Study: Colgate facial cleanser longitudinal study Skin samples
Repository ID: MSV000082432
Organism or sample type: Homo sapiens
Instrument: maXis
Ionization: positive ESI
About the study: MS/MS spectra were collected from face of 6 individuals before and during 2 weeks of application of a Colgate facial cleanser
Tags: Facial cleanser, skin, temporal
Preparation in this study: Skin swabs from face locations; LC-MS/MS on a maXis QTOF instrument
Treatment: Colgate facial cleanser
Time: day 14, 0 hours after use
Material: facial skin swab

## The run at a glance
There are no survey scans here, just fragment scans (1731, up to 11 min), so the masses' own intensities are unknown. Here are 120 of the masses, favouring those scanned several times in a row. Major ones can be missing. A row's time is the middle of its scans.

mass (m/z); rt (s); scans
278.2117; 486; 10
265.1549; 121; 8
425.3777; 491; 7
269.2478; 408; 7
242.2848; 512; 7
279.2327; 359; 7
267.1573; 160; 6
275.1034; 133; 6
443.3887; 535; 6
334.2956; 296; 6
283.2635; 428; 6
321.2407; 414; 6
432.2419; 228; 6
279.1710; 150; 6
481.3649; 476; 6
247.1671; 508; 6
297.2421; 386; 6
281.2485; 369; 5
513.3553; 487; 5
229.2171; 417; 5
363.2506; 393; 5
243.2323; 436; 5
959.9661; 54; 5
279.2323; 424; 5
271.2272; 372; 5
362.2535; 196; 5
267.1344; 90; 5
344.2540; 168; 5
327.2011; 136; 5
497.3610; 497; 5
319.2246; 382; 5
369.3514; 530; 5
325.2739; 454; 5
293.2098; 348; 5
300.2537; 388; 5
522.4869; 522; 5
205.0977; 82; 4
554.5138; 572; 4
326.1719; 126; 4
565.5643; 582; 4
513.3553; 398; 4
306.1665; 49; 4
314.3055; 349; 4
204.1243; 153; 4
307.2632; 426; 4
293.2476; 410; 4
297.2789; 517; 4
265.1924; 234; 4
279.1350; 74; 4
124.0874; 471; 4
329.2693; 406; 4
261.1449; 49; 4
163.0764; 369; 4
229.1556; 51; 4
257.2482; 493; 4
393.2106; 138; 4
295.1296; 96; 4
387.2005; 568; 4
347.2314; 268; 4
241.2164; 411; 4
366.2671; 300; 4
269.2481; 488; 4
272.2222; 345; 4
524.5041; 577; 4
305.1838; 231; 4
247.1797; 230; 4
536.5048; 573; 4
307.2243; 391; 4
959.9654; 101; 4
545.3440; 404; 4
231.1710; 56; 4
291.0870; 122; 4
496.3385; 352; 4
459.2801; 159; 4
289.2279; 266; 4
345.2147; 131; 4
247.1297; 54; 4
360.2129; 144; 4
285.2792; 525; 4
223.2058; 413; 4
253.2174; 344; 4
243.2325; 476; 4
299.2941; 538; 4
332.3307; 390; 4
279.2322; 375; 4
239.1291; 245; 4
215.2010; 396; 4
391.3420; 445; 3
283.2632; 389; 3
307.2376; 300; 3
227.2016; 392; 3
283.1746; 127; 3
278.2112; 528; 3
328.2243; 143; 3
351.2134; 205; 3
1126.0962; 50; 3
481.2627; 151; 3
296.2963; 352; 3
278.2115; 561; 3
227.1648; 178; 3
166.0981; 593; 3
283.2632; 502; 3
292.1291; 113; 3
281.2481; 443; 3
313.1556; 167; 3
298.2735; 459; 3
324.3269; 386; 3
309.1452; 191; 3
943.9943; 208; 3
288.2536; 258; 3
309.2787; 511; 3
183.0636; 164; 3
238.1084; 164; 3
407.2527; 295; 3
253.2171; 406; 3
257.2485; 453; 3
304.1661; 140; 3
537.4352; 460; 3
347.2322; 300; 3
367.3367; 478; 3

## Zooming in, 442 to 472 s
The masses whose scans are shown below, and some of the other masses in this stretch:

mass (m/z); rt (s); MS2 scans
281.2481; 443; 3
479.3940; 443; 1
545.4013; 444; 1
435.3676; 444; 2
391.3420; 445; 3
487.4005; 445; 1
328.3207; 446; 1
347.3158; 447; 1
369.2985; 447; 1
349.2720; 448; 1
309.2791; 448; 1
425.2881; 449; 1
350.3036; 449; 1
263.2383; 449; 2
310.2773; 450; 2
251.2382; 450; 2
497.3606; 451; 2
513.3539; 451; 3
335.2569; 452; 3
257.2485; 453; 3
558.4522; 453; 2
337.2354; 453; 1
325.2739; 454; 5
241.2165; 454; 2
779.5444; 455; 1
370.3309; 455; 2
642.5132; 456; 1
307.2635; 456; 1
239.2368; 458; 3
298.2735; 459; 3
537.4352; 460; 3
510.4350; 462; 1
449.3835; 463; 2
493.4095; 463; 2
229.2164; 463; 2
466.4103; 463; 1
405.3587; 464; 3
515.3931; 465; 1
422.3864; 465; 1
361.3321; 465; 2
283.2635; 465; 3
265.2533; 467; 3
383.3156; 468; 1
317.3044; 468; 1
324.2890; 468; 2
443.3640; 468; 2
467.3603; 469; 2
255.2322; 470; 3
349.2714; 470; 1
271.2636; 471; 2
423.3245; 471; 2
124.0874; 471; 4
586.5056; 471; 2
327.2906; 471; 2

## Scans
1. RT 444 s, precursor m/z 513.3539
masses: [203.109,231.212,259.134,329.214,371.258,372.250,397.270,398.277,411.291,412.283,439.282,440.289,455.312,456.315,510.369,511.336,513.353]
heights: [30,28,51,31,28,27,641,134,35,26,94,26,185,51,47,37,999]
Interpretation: Tentative composition C30H50NaO5+.
Peak assignments:
  231.212: C17H27+
  259.134: C16H19O3+
  371.258: C24H35O3+
  397.270: C24H38NaO3+ (loss of C6H12O2)
  411.291: C27H39O3+
  439.282: C26H40NaO4+ (loss of C4H10O)
  513.353: precursor

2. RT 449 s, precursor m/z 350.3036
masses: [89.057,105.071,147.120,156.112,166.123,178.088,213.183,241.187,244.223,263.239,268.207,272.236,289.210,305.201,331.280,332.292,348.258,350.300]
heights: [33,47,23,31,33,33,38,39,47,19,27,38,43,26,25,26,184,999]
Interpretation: Composition C20H41NNaO2+; not identified further. Another ion of the same compound would help confirm this.

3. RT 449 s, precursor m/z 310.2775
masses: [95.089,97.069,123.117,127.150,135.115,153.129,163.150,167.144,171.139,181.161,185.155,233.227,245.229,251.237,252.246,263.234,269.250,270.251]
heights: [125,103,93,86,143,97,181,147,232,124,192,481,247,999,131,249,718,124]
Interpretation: Low-mass fragments fit 167.144 C11H19O+.

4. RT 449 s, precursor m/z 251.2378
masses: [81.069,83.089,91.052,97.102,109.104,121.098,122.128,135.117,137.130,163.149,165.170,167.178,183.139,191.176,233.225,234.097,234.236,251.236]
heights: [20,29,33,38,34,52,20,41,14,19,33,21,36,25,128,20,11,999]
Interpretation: Composition C17H31O+; not identified further.

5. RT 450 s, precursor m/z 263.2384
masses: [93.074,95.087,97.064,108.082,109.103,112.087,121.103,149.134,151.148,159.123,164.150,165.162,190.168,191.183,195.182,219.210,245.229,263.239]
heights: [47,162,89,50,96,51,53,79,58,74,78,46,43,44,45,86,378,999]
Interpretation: Tentative composition C18H31O+. A better scan would help confirm this.

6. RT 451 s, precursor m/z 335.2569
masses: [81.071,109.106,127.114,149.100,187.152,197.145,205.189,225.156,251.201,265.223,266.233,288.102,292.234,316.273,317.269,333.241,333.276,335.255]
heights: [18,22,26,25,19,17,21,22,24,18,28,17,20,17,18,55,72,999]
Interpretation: Tentative composition C21H35O3+. A better scan would help confirm this.

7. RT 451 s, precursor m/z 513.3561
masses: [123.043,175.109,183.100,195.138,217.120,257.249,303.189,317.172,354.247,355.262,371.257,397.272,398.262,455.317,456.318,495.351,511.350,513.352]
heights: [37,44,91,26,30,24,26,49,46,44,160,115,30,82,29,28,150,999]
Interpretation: Tentative composition C32H49O5+.

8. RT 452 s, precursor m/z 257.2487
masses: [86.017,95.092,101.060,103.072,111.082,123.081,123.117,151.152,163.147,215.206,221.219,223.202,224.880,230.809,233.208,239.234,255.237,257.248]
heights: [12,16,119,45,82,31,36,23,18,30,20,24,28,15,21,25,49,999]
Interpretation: Composition C16H33O2+; not identified further. A better scan would help confirm this.

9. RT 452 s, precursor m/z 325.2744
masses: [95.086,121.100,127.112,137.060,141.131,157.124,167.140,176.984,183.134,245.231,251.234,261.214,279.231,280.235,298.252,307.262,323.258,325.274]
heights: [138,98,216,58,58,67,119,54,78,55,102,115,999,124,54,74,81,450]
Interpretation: C20H37O3+; most likely C20H36O3 as [M+H]+. No structure assigned.
Peak assignments:
  95.086: C7H11+
  121.100: C9H13+
  127.112: C8H15O+ (loss of C12H22O2)
  137.060: C8H9O2+
  279.231: C18H31O2+ (loss of C2H6O)
  307.262: C20H35O2+ (loss of H2O)
  325.274: precursor

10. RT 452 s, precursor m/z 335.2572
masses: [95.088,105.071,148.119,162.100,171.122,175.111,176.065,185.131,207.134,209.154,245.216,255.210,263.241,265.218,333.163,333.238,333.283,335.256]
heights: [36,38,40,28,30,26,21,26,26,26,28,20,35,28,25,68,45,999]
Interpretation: Tentative composition C21H35O3+. A better scan would help confirm this.

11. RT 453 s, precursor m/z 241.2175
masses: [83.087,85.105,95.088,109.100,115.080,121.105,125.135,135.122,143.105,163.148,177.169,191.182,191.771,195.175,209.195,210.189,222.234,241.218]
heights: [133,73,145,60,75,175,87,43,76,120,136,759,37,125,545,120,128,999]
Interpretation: Tentative composition C15H29O2+. A better scan would help confirm this. Some main peaks are unassigned, so the spectrum may be mixed.

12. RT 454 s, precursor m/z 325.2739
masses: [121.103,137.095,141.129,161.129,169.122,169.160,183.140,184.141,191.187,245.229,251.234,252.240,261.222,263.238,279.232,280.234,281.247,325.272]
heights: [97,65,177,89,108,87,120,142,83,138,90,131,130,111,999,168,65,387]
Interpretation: Tentative composition C20H37O3+.
Peak assignments:
  137.095: C9H13O+ (loss of C11H24O2)
  169.122: C10H17O2+ (loss of C10H20O)
  261.222: C18H29O+
  263.238: C18H31O+ (loss of C2H6O2)
  279.232: C18H31O2+ (loss of C2H6O)
  281.247: C18H33O2+ (loss of C2H4O)
  325.272: precursor

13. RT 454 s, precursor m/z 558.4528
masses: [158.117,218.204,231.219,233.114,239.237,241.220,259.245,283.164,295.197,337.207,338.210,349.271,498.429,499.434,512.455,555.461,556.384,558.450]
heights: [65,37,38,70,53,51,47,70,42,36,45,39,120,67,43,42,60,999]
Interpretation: Precursor loses C2H4O2 to 498.429.

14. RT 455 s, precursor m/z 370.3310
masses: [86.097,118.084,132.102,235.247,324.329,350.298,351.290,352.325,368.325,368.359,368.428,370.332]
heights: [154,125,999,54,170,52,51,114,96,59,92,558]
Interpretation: Composition C22H44NO3+; not identified further. A better scan would help confirm this.
Peak assignments:
  86.097: C5H12N+
  132.102: C6H14NO2+
  370.332: precursor

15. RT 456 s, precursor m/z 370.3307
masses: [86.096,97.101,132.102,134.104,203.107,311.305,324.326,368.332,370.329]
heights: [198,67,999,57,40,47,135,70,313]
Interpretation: C22H44NO3+; most likely C22H43NO3 as [M+H]+. No structure assigned.
Ranked candidates for C22H43NO3 [M+H]+:
  Leu-C16:0, CCCCCCCCCCCCCCCC(=O)NC(CC(C)C)C(=O)O 38%
  N-Palmitoyl isoleucine, CCCCCCCCCCCCCCCC(=O)NC(C(=O)O)C(C)CC 15%
  something else 47%
Peak assignments:
  86.096: C5H12N+
  97.101: C7H13+
  132.102: C6H14NO2+
  324.326: C21H42NO+ (loss of CH2O2)
  370.329: precursor

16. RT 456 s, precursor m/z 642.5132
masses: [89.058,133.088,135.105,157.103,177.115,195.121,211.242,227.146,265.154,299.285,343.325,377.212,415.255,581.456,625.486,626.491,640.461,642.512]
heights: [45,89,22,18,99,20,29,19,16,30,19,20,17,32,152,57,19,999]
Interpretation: Tentative composition C33H72NO10+.
Peak assignments:
  195.121: C8H19O5+
  211.242: C15H31+
  415.255: C18H39O10+
  625.486: C33H69O10+ (loss of NH3)
  642.512: precursor

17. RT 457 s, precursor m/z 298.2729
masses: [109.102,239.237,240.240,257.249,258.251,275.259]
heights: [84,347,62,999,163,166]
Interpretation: Composition C18H36NO2+; not identified further.
Peak assignments:
  109.102: C8H13+ (loss of C10H23NO2)
  239.237: C16H31O+ (loss of C2H5NO)
  257.249: C16H33O2+ (loss of C2H3N)

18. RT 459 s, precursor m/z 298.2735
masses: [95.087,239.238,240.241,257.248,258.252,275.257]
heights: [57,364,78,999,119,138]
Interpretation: Composition C18H36NO2+; not identified further.
Peak assignments:
  239.238: C16H31O+ (loss of C2H5NO)
  257.248: C16H33O2+ (loss of C2H3N)

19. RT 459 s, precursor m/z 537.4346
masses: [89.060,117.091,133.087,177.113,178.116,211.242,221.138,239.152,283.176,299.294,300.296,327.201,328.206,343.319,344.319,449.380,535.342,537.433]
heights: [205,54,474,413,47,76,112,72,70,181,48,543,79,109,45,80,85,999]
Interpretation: C29H61O8+; most likely C29H60O8 as [M+H]+. No structure assigned.
Ranked candidates for C29H60O8 [M+H]+:
  CCCCCCCCCCCCCCCOCCOCCOCCOCCOCCOCCOCCO 29%
  something else 71%
Peak assignments:
  117.091: C6H13O2+
  211.242: C15H31+
  283.176: C12H27O7+
  299.294: C19H39O2+
  327.201: C14H31O8+
  343.319: C21H43O3+ (loss of C8H18O5)
  449.380: C25H53O6+ (loss of C4H8O2)
  537.433: precursor

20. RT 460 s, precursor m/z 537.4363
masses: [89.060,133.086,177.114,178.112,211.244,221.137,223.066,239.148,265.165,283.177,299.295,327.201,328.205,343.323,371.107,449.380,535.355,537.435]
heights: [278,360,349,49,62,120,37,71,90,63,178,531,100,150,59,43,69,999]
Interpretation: C29H61O8+; most likely C29H60O8 as [M+H]+. No structure assigned. Likely class: Organooxygen compounds.
Ranked candidates for C29H60O8 [M+H]+:
  CCCCCCCCCCCCCCCOCCOCCOCCOCCOCCOCCOCCO 29%
  something else 71%
Peak assignments:
  239.148: C10H23O6+
  265.165: C12H25O6+
  299.295: C19H39O2+
  327.201: C14H31O8+
  343.323: C21H43O3+ (loss of C8H18O5)
  449.380: C25H53O6+ (loss of C4H8O2)
  537.435: precursor

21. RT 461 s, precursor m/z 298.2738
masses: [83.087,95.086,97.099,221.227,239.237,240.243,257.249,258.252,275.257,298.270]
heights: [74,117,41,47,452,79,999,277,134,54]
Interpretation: Composition C18H36NO2+; not identified further.
Peak assignments:
  95.086: C7H11+
  221.227: C16H29+ (loss of C2H7NO2)
  239.237: C16H31O+ (loss of C2H5NO)
  257.249: C16H33O2+ (loss of C2H3N)
  298.270: precursor

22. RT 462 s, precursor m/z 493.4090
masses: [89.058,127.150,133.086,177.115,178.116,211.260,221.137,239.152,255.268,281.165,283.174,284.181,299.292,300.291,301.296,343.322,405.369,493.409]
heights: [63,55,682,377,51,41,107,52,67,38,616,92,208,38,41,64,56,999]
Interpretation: C27H57O7+; most likely C27H56O7 as [M+H]+. No structure assigned.
Ranked candidates for C27H56O7 [M+H]+:
  CCCCCCCCCCCCCCCOCCOCCOCCOCCOCCOCCO 45%
  CC(C)CCCC(C)CCCC(C)CCOCCOCCOCCOCCOCCOCCO 4%
  something else 51%
Peak assignments:
  255.268: C17H35O+
  283.174: C12H27O7+
  299.292: C19H39O2+ (loss of C8H18O5)
  343.322: C21H43O3+ (loss of C6H14O4)
  493.409: precursor

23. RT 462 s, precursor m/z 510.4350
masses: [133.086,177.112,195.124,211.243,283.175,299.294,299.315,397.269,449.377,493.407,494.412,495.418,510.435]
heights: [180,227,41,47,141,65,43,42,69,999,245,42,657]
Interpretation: Comes out with scan 22, and the two masses fit one molecule, C27H56O7, as [M+H]+ there and [M+NH4]+ here. [M+NH4]+ of C27H56O7; a weak lead is CCCCCCCCCCCCCCCOCCOCCOCCOCCOCCOCCO or something close to it. Likely class: Organooxygen compounds.
Peak assignments:
  195.124: C8H19O5+
  211.243: C15H31+
  283.175: C12H27O7+
  493.407: C27H57O7+ (loss of NH3)
  510.435: precursor

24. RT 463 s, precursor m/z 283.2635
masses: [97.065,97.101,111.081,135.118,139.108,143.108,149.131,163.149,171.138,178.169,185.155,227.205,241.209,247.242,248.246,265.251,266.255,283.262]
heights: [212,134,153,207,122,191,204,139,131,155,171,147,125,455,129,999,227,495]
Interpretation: Composition C18H35O2+; not identified further.
Peak assignments:
  97.065: C6H9O+ (loss of C12H26O)
  97.101: C7H13+ (loss of C11H22O2)
  111.081: C7H11O+ (loss of C11H24O)
  149.131: C11H17+
  171.138: C10H19O2+ (loss of C8H16)
  247.242: C18H31+ (loss of 2 H2O)
  265.251: C18H33O+ (loss of H2O)
  283.262: precursor

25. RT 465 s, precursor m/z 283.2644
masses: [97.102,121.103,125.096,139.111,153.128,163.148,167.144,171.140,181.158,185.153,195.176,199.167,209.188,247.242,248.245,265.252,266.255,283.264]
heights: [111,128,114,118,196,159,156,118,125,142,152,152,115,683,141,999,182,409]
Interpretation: Composition C18H35O2+; not identified further.
Peak assignments:
  97.102: C7H13+ (loss of C11H22O2)
  125.096: C8H13O+ (loss of C10H22O)
  139.111: C9H15O+ (loss of C9H20O)
  153.128: C10H17O+ (loss of C8H18O)
  167.144: C11H19O+ (loss of C7H16O)
  181.158: C12H21O+ (loss of C6H14O)
  185.153: C11H21O2+ (loss of C7H14)
  195.176: C13H23O+ (loss of C5H12O)
  247.242: C18H31+ (loss of 2 H2O)
  265.252: C18H33O+ (loss of H2O)
  283.264: precursor

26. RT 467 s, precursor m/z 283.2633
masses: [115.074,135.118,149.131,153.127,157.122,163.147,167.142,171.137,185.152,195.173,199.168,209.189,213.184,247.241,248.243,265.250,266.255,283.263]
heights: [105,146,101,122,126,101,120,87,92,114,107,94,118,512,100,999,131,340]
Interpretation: Composition C18H35O2+; not identified further.
Peak assignments:
  115.074: C6H11O2+ (loss of C12H24)
  149.131: C11H17+
  153.127: C10H17O+ (loss of C8H18O)
  157.122: C9H17O2+ (loss of C9H18)
  167.142: C11H19O+ (loss of C7H16O)
  171.137: C10H19O2+ (loss of C8H16)
  185.152: C11H21O2+ (loss of C7H14)
  195.173: C13H23O+ (loss of C5H12O)
  199.168: C12H23O2+ (loss of C6H12)
  209.189: C14H25O+ (loss of C4H10O)
  213.184: C13H25O2+ (loss of C5H10)
  247.241: C18H31+ (loss of 2 H2O)
  265.250: C18H33O+ (loss of H2O)
  283.263: precursor

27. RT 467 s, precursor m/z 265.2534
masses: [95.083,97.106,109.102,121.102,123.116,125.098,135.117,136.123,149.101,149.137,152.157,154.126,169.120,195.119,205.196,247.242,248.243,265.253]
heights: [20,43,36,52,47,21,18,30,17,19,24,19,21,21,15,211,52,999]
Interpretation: Composition C18H33O+; not identified further.
Peak assignments:
  109.102: C8H13+ (loss of C10H20O)
  121.102: C9H13+ (loss of C9H20O)
  123.116: C9H15+ (loss of C9H18O)
  135.117: C10H15+ (loss of C8H18O)
  205.196: C15H25+ (loss of C3H8O)
  247.242: C18H31+ (loss of H2O)
  265.253: precursor

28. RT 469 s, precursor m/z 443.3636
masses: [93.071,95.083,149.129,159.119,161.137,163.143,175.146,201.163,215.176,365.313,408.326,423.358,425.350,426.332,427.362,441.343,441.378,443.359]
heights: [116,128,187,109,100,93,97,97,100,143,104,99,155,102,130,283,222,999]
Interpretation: Tentative composition C28H47N2O2+.

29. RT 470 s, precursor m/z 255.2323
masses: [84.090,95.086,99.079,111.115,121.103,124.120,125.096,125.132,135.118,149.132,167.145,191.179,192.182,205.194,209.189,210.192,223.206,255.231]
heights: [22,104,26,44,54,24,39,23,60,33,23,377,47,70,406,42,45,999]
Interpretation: Composition C16H31O2+; not identified further.
Peak assignments:
  95.086: C7H11+ (loss of C9H20O2)
  99.079: C6H11O+ (loss of C10H20O)
  125.096: C8H13O+ (loss of C8H18O)
  125.132: C9H17+ (loss of C7H14O2)
  191.179: C14H23+
  205.194: C15H25+
  209.189: C14H25O+ (loss of C2H6O)
  223.206: C15H27O+ (loss of CH4O)
  255.231: precursor

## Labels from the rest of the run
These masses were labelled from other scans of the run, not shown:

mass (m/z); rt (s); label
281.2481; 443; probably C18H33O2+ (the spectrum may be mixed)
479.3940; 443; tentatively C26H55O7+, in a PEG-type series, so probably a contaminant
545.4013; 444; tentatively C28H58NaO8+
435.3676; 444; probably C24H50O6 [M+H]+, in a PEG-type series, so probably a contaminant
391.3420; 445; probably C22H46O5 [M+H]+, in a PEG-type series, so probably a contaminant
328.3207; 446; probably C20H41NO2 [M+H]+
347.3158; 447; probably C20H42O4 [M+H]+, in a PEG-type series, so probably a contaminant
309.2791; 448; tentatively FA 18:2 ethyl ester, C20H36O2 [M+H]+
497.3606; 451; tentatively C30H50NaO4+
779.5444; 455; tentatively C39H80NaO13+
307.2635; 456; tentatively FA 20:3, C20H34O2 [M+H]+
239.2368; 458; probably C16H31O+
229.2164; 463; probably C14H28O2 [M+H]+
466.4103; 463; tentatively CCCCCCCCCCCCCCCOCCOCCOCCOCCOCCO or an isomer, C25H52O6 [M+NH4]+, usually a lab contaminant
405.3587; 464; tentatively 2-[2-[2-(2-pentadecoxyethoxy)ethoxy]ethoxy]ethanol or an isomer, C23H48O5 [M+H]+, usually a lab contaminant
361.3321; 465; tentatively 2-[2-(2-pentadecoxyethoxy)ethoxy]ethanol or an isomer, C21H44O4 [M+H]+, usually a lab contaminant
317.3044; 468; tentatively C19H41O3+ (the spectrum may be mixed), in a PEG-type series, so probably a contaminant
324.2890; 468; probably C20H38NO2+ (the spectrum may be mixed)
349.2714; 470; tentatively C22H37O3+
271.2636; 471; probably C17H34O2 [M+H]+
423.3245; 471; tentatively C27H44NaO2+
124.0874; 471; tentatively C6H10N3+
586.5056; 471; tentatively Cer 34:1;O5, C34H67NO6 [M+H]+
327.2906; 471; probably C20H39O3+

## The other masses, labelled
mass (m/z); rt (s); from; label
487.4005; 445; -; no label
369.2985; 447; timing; probably [M+Na]+ of the molecule that gives 347.3158 (C20H42O4), in a PEG-type series, so probably a contaminant
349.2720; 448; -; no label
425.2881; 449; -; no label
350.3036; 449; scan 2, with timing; probably [M+Na]+ of the molecule that gives 328.3207 (C20H41NO2)
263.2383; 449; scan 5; tentatively C18H31O+
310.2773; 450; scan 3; no label
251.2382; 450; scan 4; probably C17H31O+
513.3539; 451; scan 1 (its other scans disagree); tentatively C30H50NaO5+
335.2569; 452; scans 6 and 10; tentatively C21H35O3+
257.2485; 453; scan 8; probably C16H33O2+
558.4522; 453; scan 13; no label
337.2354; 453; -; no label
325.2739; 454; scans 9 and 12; probably C20H36O3 [M+H]+
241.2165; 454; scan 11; tentatively C15H29O2+ (the spectrum may be mixed)
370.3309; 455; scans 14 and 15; probably C22H43NO3 [M+H]+
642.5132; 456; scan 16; tentatively C33H72NO10+
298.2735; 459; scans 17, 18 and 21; C18H36NO2+
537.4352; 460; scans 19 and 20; probably C29H60O8 [M+H]+, in a PEG-type series, so probably a contaminant
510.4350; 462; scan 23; tentatively CCCCCCCCCCCCCCCOCCOCCOCCOCCOCCOCCO or an isomer, C27H56O7 [M+NH4]+, usually a lab contaminant
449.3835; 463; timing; probably [M+H]+ of the molecule that gives 466.4103 (tentatively CCCCCCCCCCCCCCCOCCOCCOCCOCCOCCO or an isomer), usually a lab contaminant
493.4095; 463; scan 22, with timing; probably [M+H]+ of the molecule that gives 510.4350 (tentatively CCCCCCCCCCCCCCCOCCOCCOCCOCCOCCOCCO or an isomer), usually a lab contaminant
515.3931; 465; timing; probably [M+Na]+ of the molecule that gives 510.4350 (tentatively CCCCCCCCCCCCCCCOCCOCCOCCOCCOCCOCCO or an isomer), usually a lab contaminant
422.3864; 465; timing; probably [M+NH4]+ of the molecule that gives 405.3587 (C23H48O5), usually a lab contaminant
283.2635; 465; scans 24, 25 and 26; C18H35O2+
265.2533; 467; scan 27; C18H33O+
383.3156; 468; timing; probably [M+Na]+ of the molecule that gives 361.3321 (tentatively 2-[2-(2-pentadecoxyethoxy)ethoxy]ethanol or an isomer), usually a lab contaminant
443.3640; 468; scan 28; tentatively C28H47N2O2+
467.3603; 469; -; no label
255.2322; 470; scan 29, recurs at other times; C16H31O2+ (perhaps background, or a peak's tail)

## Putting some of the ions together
- At 446 s, 2 masses probably come from one molecule, C20H41NO2: 328.3207 [M+H]+ and 350.3036 [M+Na]+.
- At 447 s, 2 masses probably come from one molecule, C20H42O4, in a PEG-type series, so probably a contaminant: 347.3158 [M+H]+ and 369.2985 [M+Na]+.
- At 462 s, 3 masses probably come from one molecule, tentatively CCCCCCCCCCCCCCCOCCOCCOCCOCCOCCOCCO or an isomer (C27H56O7), usually a lab contaminant: 510.4350 [M+NH4]+, 493.4095 [M+H]+ and 515.3931 [M+Na]+.
- At 463 s, 2 masses probably come from one molecule, tentatively CCCCCCCCCCCCCCCOCCOCCOCCOCCOCCO or an isomer (C25H52O6), usually a lab contaminant: 466.4103 [M+NH4]+ and 449.3835 [M+H]+.
- At 464 s, 2 masses probably come from one molecule, tentatively 2-[2-[2-(2-pentadecoxyethoxy)ethoxy]ethoxy]ethanol or an isomer (C23H48O5), usually a lab contaminant: 405.3587 [M+H]+ and 422.3864 [M+NH4]+.
- At 465 s, 2 masses probably come from one molecule, tentatively 2-[2-(2-pentadecoxyethoxy)ethoxy]ethanol or an isomer (C21H44O4), usually a lab contaminant: 361.3321 [M+H]+ and 383.3156 [M+Na]+.